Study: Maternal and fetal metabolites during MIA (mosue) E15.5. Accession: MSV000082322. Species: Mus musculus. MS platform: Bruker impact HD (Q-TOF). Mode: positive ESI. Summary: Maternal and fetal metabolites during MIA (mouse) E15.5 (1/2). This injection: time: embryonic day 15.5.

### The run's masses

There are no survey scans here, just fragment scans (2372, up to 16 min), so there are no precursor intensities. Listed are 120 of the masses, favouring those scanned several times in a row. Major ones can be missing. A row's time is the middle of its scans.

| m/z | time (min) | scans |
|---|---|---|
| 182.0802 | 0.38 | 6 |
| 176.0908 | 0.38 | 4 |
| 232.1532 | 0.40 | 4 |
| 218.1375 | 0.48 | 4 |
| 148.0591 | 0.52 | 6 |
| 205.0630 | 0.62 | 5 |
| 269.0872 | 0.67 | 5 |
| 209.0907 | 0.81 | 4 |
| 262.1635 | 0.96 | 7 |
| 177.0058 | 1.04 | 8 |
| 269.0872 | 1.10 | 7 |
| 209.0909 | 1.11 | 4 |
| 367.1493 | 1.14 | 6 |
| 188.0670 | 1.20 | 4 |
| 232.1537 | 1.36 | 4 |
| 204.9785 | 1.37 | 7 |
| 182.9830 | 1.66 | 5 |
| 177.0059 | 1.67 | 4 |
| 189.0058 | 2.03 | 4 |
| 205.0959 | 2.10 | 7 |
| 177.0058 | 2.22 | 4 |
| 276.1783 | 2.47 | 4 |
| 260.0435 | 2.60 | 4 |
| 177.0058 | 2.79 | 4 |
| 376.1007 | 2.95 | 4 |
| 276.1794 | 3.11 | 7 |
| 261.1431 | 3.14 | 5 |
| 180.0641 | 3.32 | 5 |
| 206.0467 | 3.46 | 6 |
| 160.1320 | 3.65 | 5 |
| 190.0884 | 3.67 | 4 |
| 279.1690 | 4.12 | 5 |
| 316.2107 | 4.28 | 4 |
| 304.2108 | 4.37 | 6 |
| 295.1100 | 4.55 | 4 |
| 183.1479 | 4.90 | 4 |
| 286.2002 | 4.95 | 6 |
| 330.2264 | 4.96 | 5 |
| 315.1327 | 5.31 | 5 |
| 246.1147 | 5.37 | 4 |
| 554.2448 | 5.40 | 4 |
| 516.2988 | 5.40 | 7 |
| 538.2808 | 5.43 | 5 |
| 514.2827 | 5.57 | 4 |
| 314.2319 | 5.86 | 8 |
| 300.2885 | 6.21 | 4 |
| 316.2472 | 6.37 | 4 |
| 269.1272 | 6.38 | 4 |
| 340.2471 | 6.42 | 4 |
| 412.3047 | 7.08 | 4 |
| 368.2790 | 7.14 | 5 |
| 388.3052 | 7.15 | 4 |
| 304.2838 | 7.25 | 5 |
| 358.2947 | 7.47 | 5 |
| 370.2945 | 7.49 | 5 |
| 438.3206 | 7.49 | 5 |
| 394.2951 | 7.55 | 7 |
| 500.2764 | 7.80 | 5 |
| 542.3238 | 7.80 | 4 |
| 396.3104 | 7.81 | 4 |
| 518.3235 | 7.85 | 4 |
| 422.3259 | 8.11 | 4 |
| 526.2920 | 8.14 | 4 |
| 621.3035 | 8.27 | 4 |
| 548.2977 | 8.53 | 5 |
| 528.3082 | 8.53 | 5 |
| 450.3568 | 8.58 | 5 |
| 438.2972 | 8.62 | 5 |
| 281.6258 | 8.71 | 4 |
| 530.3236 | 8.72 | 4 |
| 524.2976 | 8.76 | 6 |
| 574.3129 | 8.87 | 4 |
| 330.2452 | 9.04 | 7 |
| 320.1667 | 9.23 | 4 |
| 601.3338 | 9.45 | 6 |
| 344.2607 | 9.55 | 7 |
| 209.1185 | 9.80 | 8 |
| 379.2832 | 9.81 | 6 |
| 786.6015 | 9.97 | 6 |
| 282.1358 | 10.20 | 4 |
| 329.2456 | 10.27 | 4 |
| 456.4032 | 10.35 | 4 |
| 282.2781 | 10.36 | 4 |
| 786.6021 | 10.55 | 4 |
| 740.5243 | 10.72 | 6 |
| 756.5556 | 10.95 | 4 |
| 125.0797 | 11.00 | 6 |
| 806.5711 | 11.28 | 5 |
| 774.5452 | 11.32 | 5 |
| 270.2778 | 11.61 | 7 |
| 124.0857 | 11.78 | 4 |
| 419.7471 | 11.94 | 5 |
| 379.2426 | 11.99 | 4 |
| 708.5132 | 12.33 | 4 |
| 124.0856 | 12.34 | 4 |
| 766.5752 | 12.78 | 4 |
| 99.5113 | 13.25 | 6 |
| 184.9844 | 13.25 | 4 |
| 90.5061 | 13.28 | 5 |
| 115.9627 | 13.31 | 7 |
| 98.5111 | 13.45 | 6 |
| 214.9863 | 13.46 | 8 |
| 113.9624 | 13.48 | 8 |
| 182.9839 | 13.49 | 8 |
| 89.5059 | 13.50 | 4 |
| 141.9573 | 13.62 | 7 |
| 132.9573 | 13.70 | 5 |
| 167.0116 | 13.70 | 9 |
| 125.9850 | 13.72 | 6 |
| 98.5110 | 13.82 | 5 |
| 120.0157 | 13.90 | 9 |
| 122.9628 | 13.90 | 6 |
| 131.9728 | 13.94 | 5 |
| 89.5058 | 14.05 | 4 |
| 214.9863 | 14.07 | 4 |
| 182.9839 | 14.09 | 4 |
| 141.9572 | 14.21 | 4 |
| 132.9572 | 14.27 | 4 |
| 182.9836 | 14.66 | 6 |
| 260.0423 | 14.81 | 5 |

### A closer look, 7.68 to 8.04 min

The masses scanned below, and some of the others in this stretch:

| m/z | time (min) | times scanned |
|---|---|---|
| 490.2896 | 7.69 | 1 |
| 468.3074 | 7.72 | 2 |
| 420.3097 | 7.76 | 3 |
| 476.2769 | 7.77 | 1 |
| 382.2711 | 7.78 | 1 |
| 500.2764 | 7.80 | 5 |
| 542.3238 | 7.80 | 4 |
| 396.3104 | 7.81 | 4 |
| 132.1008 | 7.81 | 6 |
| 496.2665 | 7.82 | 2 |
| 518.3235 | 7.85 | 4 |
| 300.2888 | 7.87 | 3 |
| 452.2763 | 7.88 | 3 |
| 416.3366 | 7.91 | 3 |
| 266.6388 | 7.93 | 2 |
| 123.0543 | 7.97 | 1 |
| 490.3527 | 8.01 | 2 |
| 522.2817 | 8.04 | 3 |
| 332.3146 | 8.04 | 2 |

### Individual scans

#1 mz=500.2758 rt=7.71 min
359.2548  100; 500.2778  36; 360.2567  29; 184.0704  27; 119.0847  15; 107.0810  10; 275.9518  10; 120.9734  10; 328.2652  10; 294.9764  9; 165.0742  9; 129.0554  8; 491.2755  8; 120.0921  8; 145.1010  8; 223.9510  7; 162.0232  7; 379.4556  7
Ion formula probably C25H43NO7P+. Estimated probability 0.85. Class: Glycerophospholipids.
Peak assignments: 119.0847 C9H11+; 145.1010 C11H13+; 184.0704 C5H15NO4P+; 359.2548 C23H35O3+; 500.2778 precursor

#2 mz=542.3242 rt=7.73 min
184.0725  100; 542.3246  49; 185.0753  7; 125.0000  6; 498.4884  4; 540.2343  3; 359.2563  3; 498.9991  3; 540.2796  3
Ion formula C28H49NO7P+; adduct and structure open. Estimated probability 0.95. Class: Glycerophospholipids. This scan alone may not settle the call.
Peak assignments: 125.0000 C2H6O4P+; 184.0725 C5H15NO4P+; 542.3246 precursor

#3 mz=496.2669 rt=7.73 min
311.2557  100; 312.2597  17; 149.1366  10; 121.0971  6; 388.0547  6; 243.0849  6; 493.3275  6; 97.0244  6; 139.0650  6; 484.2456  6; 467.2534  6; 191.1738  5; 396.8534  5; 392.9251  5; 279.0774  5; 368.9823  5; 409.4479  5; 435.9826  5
Ion formula probably C22H43NO9P+. Estimated probability 0.61. Class: Glycerophospholipids.
Peak assignments: 243.0849 C11H15O6+; 311.2557 C19H35O3+

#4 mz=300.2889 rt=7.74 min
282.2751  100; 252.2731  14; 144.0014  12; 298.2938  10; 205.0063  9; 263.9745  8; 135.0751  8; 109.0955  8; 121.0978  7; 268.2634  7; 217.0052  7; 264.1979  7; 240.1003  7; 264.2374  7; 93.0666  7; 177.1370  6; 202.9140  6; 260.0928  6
Ion formula C18H38NO2+; adduct and structure open. Estimated probability 1.00.
Peak assignments: 268.2634 C17H34NO+ loss of CH4O; 282.2751 C18H36NO+ loss of H2O
Chance of each structure for C18H37NO2 [M+H]+: 3-dehydro-sphinganine, CCCCCCCCCCCCCCCC(=O)C(N)CO (18%); other (82%)

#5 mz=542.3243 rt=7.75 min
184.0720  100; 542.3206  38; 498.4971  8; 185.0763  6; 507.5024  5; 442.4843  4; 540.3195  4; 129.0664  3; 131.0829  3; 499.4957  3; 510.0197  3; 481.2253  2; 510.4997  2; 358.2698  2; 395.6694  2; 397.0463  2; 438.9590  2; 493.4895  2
C28H49NO7P+; most likely C28H48NO7P as [M+H]+. No structure assigned. Estimated probability 0.81. Class: Glycerophospholipids.
Peak assignments: 184.0720 C5H15NO4P+; 542.3206 precursor

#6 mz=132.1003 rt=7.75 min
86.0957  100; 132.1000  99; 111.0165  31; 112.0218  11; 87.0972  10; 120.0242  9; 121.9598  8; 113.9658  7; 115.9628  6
C6H14NO2+; most likely C6H13NO2 as [M+H]+. No structure assigned. Estimated probability 0.99. Class: Carboxylic acids and derivatives.
Peak assignments: 86.0957 C5H12N+ loss of CH2O2; 132.1000 precursor
Chance of each structure for C6H13NO2 [M+H]+: Leucine, CC(C)CC(N)C(=O)O (50%); Isoleucine, CCC(C)C(N)C(=O)O (10%); other (40%)

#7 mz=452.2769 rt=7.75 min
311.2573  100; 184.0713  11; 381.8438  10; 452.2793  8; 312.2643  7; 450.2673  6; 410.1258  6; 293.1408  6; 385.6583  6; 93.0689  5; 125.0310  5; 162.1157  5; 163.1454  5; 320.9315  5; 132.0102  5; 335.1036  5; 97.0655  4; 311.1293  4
Ion formula probably C21H43NO7P+. Estimated probability 0.89. Class: Glycerophospholipids.
Peak assignments: 93.0689 C7H9+; 184.0713 C5H15NO4P+; 311.2573 C19H35O3+

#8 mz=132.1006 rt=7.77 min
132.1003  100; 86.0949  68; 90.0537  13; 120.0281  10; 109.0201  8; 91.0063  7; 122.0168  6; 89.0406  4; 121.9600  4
C6H14NO2+; most likely C6H13NO2 as [M+H]+. No structure assigned. Estimated probability 0.94. Class: Carboxylic acids and derivatives.
Peak assignments: 86.0949 C5H12N+ loss of CH2O2; 90.0537 C3H8NO2+ loss of C3H6; 132.1003 precursor
Chance of each structure for C6H13NO2 [M+H]+: Isoleucine, CCC(C)C(N)C(=O)O (19%); Leucine, CC(C)CC(N)C(=O)O (5%); other (76%)

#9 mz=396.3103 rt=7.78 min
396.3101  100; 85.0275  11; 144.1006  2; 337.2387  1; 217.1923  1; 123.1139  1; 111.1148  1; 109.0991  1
Ion formula C23H42NO4+; adduct and structure open. Estimated probability 1.00. Class: Fatty Acyls.
Peak assignments: 85.0275 C4H5O2+; 109.0991 C8H13+; 111.1148 C8H15+; 144.1006 C7H14NO2+; 217.1923 C16H25+; 396.3101 precursor

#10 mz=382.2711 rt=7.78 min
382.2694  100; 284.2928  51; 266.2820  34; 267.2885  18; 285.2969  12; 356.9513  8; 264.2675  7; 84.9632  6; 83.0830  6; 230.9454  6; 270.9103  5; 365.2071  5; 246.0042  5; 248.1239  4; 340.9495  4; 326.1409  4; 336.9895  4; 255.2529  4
Tentatively the lipid SPBP 18:0;O2 (C18H40NO5P, [M+H]+).

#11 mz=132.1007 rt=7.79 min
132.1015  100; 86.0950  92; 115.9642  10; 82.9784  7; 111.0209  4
C6H14NO2+; most likely C6H13NO2 as [M+H]+. No structure assigned. Estimated probability 0.98. Class: Carboxylic acids and derivatives.
Peak assignments: 86.0950 C5H12N+ loss of CH2O2; 132.1015 precursor
Chance of each structure for C6H13NO2 [M+H]+: Leucine, CC(C)CC(N)C(=O)O (31%); Isoleucine, CCC(C)C(N)C(=O)O (6%); other (63%)

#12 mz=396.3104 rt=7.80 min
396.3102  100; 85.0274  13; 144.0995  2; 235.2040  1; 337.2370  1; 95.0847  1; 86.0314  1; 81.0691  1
acylcarnitine; CAR 16:2; C23H41NO4; [M+H]+. The chain is known only by its carbons and double bonds.
Peak assignments: 85.0274 C4H5O2+; 95.0847 C7H11+; 235.2040 C16H27O+; 337.2370 C20H33O4+ loss of C3H9N; 396.3102 precursor

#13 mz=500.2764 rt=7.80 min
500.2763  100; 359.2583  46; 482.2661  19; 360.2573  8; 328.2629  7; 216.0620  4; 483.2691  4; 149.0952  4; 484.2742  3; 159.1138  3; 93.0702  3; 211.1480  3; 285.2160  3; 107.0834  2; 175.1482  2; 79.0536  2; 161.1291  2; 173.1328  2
Fragments are those of a lysophosphatidylethanolamine. Mass fits LPE 20:5, C25H42NO7P, as [M+H]+.
Peak assignments: 79.0536 C6H7+; 93.0702 C7H9+; 149.0952 C10H13O+; 211.1480 C16H19+; 216.0620 C5H15NO6P+; 328.2629 C22H34NO+; 482.2661 C25H41NO6P+ loss of H2O; 500.2763 precursor

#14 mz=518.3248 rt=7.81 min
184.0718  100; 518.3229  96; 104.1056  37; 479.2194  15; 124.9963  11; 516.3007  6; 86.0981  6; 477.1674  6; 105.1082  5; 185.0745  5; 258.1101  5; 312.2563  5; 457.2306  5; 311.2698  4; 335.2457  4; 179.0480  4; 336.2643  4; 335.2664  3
Level 3: LPC 18:3 | C26H48NO7P | [M+H]+. Double-bond position and branching are not determined.
Peak assignments: 104.1056 C5H14NO+; 184.0718 C5H15NO4P+; 311.2698 C23H35+; 518.3229 precursor

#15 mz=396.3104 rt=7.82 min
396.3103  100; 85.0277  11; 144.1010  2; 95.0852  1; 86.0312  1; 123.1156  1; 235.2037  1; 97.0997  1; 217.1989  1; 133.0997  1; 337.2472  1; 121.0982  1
Ion formula C23H42NO4+; adduct and structure open. Estimated probability 1.00. Class: Fatty Acyls.
Peak assignments: 85.0277 C4H5O2+; 95.0852 C7H11+; 97.0997 C7H13+; 123.1156 C9H15+; 133.0997 C10H13+; 144.1010 C7H14NO2+; 235.2037 C16H27O+; 396.3103 precursor

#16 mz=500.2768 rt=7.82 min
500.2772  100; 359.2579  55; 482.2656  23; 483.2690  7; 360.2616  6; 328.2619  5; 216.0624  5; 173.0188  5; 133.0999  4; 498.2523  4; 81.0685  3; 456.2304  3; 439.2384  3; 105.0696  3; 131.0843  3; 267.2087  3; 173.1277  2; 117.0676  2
[M+H]+ of LPE 20:5, C25H42NO7P (rule-based lipid annotation).
Peak assignments: 81.0685 C6H9+; 105.0696 C8H9+; 131.0843 C10H11+; 133.0999 C10H13+; 173.0188 C3H10O6P+; 267.2087 C20H27+; 328.2619 C22H34NO+; 359.2579 C23H35O3+; 482.2656 C25H41NO6P+ loss of H2O; 500.2772 precursor

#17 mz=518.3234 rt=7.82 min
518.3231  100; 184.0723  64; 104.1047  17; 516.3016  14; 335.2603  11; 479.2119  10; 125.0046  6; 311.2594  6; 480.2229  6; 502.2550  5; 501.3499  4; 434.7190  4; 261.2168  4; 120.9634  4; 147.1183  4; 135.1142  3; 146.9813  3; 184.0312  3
Likely the lipid LPC 18:3 (C26H48NO7P, [M+H]+). Estimated probability 0.72.
Peak assignments: 184.0723 C5H15NO4P+; 518.3231 precursor

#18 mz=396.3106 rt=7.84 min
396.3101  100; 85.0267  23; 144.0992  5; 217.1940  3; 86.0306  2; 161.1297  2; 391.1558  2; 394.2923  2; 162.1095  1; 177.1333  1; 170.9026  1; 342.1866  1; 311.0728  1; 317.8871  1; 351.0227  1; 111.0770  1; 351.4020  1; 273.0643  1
Ion formula C23H42NO4+; adduct and structure open. Estimated probability 0.98. Class: Fatty Acyls.
Peak assignments: 85.0267 C4H5O2+; 217.1940 C16H25+; 396.3101 precursor

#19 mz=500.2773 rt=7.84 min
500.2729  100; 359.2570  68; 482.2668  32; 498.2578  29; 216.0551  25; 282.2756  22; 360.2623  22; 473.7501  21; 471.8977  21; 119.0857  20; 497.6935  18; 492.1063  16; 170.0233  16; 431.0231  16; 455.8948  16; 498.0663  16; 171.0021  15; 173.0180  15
lysophosphatidylethanolamine; LPE 20:5; C25H42NO7P; [M+H]+.
Peak assignments: 119.0857 C9H11+; 282.2756 C18H36NO+; 359.2570 C23H35O3+; 482.2668 C25H41NO6P+ loss of H2O; 500.2729 precursor

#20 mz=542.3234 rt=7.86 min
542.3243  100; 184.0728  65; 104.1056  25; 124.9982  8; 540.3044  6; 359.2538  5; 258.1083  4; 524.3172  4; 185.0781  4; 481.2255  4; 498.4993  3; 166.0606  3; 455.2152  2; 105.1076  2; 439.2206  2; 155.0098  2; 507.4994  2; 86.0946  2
Lipid: LPC 20:5 (C28H48NO7P, [M+H]+).
Peak assignments: 104.1056 C5H14NO+; 124.9982 C2H6O4P+; 166.0606 C5H13NO3P+; 258.1083 C8H21NO6P+; 359.2538 C23H35O3+; 542.3243 precursor

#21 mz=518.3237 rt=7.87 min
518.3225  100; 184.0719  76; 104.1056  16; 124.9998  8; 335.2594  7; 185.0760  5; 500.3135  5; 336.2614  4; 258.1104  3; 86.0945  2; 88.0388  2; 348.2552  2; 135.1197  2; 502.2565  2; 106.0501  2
Level 3: LPC 18:3 | C26H48NO7P | [M+H]+. The chain is known only by its carbons and double bonds.
Peak assignments: 104.1056 C5H14NO+; 124.9998 C2H6O4P+; 184.0719 C5H15NO4P+; 336.2614 C17H39NO3P+; 500.3135 C26H47NO6P+ loss of H2O; 518.3225 precursor

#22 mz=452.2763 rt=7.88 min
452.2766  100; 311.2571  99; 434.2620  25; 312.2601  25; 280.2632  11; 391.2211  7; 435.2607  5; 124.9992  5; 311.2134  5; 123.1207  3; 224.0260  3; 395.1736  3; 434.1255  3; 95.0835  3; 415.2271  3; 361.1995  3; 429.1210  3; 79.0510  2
[M+H]+ of LPE 16:1, C21H42NO7P (rule-based lipid annotation). The chain is known only by its carbons and double bonds.
Peak assignments: 280.2632 C18H34NO+; 311.2571 C19H35O3+; 391.2211 C19H36O6P+ loss of C2H7NO; 434.2620 C21H41NO6P+ loss of H2O; 452.2766 precursor

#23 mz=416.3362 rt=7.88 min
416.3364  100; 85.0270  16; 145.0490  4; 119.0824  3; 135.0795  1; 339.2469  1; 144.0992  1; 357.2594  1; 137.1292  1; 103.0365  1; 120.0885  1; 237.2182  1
Ion formula C23H46NO5+; adduct and structure open. Estimated probability 0.99. Class: Fatty Acyls.
Peak assignments: 85.0270 C4H5O2+; 135.0795 C9H11O+; 145.0490 C6H9O4+; 357.2594 C20H37O5+ loss of C3H9N; 416.3364 precursor

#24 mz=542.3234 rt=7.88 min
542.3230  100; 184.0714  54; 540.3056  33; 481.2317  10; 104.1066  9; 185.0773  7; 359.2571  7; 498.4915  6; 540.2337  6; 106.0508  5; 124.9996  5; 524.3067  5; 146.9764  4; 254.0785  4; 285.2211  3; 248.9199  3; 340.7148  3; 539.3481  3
C28H49NO7P+; most likely C28H48NO7P as [M+H]+. No structure assigned. Estimated probability 0.73. Class: Glycerophospholipids.
Peak assignments: 104.1066 C5H14NO+; 124.9996 C2H6O4P+; 184.0714 C5H15NO4P+; 285.2211 C20H29O+; 359.2571 C23H35O3+; 524.3067 C28H47NO6P+ loss of H2O; 542.3230 precursor

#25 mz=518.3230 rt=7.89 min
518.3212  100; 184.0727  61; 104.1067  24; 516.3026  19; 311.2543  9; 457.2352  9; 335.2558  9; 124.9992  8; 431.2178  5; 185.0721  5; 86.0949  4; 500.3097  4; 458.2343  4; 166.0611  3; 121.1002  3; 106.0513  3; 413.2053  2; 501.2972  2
LPC 18:3, C26H48NO7P, [M+H]+; lysophosphatidylcholine by its class-specific fragments.
Peak assignments: 86.0949 C5H12N+; 104.1067 C5H14NO+; 121.1002 C9H13+; 124.9992 C2H6O4P+; 166.0611 C5H13NO3P+; 184.0727 C5H15NO4P+; 311.2543 C19H35O3+; 335.2558 C21H35O3+; 431.2178 C21H36O7P+ loss of C5H13N; 500.3097 C26H47NO6P+ loss of H2O; 518.3212 precursor

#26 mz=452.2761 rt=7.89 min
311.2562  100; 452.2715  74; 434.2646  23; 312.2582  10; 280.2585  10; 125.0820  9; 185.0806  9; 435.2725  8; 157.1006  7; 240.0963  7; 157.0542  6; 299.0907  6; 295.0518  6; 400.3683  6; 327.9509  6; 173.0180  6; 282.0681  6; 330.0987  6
Ion formula C21H43NO7P+; adduct and structure open. Estimated probability 0.98. Class: Glycerophospholipids.
Peak assignments: 157.1006 C12H13+; 185.0806 C9H13O4+; 240.0963 C8H19NO5P+; 311.2562 C19H35O3+; 434.2646 C21H41NO6P+ loss of H2O; 452.2715 precursor

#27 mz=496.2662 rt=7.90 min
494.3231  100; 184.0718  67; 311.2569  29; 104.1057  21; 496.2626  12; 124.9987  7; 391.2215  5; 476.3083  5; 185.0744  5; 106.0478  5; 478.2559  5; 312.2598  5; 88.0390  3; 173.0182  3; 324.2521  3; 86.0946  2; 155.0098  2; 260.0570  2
Ion formula C22H43NO9P+; adduct and structure open. Estimated probability 0.99. Class: Glycerophospholipids.
Peak assignments: 104.1057 C5H14NO+; 106.0478 C3H8NO3+; 124.9987 C2H6O4P+; 184.0718 C5H15NO4P+; 311.2569 C19H35O3+; 391.2215 C19H36O6P+; 478.2559 C22H41NO8P+ loss of H2O; 496.2626 precursor

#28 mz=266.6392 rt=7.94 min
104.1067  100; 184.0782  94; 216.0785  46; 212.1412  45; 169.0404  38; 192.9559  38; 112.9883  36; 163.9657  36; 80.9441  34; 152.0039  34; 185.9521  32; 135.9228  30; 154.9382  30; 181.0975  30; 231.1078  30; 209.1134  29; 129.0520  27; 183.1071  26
Unknown.

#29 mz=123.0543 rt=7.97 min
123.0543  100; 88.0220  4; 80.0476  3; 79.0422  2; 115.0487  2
Ion formula probably C6H7N2O+.

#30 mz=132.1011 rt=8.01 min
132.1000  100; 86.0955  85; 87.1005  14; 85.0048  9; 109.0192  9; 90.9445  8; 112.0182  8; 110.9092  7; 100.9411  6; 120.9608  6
Tentatively Leucine, CC(C)CC(N)C(=O)O or a related isomer (C6H13NO2, [M+H]+). Estimated probability 0.51. Class: Carboxylic acids and derivatives. This scan alone may not settle the call.
Peak assignments: 86.0955 C5H12N+ loss of CH2O2; 132.1000 precursor

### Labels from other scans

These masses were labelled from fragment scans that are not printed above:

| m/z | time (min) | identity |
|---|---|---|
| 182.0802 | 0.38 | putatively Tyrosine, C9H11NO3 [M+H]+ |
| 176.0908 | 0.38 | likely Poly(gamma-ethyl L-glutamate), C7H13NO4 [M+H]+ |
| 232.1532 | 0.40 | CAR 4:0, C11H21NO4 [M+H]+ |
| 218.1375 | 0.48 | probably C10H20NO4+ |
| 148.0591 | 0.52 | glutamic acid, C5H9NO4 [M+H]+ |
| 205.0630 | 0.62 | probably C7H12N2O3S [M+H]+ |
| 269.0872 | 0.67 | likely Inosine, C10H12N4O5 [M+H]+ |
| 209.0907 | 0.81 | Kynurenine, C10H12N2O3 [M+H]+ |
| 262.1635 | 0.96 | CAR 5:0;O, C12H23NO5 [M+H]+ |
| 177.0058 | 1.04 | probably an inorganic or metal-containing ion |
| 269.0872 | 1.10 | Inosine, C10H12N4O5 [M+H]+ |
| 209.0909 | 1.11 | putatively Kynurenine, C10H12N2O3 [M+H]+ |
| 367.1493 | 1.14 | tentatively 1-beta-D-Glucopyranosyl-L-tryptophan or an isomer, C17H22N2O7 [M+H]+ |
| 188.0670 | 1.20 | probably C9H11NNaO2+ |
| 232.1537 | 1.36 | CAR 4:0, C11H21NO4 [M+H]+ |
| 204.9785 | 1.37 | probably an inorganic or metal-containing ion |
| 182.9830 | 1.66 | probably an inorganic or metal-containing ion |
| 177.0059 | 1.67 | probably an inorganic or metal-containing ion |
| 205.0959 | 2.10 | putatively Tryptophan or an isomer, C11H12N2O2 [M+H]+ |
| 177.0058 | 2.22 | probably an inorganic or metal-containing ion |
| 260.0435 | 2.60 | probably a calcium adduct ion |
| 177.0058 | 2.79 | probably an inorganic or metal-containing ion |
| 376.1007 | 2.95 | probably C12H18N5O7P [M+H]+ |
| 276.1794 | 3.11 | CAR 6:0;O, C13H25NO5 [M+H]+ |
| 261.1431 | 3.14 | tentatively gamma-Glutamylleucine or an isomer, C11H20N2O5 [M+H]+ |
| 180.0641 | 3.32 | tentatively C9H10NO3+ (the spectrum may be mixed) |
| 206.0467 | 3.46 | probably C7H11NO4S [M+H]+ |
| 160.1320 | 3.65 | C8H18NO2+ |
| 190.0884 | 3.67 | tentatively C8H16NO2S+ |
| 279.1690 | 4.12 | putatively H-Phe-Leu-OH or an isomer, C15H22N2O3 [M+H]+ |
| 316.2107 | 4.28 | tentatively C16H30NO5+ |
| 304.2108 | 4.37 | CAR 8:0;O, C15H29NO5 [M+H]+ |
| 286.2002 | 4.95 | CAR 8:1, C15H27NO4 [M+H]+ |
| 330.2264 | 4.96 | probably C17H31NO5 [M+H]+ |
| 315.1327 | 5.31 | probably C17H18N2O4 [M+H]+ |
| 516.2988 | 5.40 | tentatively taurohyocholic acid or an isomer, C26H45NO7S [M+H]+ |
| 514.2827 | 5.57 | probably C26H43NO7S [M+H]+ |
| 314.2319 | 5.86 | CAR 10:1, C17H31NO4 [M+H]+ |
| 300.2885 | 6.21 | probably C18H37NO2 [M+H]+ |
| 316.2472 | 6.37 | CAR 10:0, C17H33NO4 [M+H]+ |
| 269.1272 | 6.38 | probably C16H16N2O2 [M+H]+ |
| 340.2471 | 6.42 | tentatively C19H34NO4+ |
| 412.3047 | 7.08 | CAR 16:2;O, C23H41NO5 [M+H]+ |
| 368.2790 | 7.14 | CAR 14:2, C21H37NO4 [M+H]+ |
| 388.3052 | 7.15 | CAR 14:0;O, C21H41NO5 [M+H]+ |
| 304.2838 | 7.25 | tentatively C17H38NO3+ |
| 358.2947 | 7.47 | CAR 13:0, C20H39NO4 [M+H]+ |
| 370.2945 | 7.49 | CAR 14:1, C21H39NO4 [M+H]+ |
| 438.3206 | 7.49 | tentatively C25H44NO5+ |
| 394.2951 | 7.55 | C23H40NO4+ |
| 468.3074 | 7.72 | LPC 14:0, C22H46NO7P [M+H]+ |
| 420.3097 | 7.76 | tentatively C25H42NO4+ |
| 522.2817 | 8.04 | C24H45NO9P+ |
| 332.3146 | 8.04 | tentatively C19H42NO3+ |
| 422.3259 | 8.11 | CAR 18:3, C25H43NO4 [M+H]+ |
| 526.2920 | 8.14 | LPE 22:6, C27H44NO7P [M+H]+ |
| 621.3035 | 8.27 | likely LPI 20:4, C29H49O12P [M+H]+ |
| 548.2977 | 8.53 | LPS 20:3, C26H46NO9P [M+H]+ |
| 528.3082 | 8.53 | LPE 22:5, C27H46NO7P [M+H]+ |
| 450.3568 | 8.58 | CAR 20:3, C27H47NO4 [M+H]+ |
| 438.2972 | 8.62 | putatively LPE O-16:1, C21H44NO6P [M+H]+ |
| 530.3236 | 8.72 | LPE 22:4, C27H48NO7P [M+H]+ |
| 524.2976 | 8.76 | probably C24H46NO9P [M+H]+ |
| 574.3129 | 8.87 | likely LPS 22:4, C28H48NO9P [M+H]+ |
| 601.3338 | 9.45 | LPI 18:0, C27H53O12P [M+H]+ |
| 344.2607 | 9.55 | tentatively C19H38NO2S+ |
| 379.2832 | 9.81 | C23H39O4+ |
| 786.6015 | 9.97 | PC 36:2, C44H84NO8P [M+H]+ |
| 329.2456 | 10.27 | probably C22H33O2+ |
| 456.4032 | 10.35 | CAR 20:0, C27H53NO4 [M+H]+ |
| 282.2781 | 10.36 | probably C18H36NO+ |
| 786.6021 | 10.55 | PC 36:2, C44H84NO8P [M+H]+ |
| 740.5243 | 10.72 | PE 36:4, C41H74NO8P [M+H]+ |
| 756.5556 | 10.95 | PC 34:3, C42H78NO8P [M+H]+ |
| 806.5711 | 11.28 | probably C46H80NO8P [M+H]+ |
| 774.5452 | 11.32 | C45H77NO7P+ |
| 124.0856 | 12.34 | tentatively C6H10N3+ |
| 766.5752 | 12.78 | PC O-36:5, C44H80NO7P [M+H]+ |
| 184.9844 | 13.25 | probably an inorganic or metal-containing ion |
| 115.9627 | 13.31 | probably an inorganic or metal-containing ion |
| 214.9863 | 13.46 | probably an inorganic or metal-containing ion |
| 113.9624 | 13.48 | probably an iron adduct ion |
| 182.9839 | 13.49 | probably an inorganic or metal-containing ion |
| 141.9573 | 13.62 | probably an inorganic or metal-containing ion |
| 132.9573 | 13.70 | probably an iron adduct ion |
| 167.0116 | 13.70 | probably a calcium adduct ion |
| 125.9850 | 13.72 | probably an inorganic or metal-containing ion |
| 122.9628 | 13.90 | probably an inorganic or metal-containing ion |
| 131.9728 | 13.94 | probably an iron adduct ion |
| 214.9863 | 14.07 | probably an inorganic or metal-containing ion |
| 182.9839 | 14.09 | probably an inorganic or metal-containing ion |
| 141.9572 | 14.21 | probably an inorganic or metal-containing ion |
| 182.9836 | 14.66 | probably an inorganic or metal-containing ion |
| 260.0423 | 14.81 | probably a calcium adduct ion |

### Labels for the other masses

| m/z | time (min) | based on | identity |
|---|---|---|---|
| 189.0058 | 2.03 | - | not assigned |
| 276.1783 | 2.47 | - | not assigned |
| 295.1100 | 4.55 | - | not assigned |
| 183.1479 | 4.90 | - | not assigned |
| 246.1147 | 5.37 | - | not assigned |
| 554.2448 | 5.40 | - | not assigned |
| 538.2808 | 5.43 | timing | probably [M+Na]+ of the molecule that gives 516.2988 (tentatively taurohyocholic acid or an isomer) |
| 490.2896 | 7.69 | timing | probably [M+Na]+ of the molecule that gives 468.3074 (LPC 14:0) |
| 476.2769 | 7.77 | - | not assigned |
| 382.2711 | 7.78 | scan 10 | tentatively SPBP 18:0;O2, C18H40NO5P [M+H]+ |
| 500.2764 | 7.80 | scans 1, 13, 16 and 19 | LPE 20:5, C25H42NO7P [M+H]+ |
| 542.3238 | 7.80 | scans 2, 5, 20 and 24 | LPC 20:5, C28H48NO7P [M+H]+ |
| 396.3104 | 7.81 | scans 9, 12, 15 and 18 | CAR 16:2, C23H41NO4 [M+H]+ |
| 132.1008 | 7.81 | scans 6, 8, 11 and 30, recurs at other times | tentatively Leucine or an isomer, C6H13NO2 [M+H]+ (perhaps background, or a peak's tail) |
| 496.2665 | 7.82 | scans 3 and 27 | tentatively C22H43NO9P+ |
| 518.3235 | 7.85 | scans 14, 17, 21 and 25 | LPC 18:3, C26H48NO7P [M+H]+ |
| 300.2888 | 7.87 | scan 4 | C18H38NO2+ |
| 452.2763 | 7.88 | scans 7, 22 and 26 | LPE 16:1, C21H42NO7P [M+H]+ |
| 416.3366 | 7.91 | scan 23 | C23H46NO5+ |
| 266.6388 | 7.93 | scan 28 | not assigned |
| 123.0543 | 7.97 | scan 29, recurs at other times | tentatively C6H7N2O+ (perhaps background, or a peak's tail) |
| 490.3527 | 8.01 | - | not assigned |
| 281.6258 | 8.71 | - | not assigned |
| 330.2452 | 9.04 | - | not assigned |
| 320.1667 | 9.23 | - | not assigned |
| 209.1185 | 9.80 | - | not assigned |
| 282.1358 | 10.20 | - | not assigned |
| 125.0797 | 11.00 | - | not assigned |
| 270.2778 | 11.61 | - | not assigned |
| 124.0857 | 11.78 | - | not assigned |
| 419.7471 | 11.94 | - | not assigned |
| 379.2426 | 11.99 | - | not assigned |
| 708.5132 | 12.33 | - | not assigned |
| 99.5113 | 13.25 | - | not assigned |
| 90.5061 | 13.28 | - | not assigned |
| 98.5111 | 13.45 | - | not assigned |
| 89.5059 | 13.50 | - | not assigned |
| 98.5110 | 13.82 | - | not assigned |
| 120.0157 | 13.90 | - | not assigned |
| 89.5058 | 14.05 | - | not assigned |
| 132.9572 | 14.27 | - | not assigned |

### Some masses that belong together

- At 5.40 min, 2 masses probably come from one molecule, tentatively taurohyocholic acid or an isomer (C26H45NO7S): 516.2988 [M+H]+ and 538.2808 [M+Na]+.
- At 7.72 min, 2 masses probably come from one molecule, LPC 14:0 (C22H46NO7P): 468.3074 [M+H]+ and 490.2896 [M+Na]+.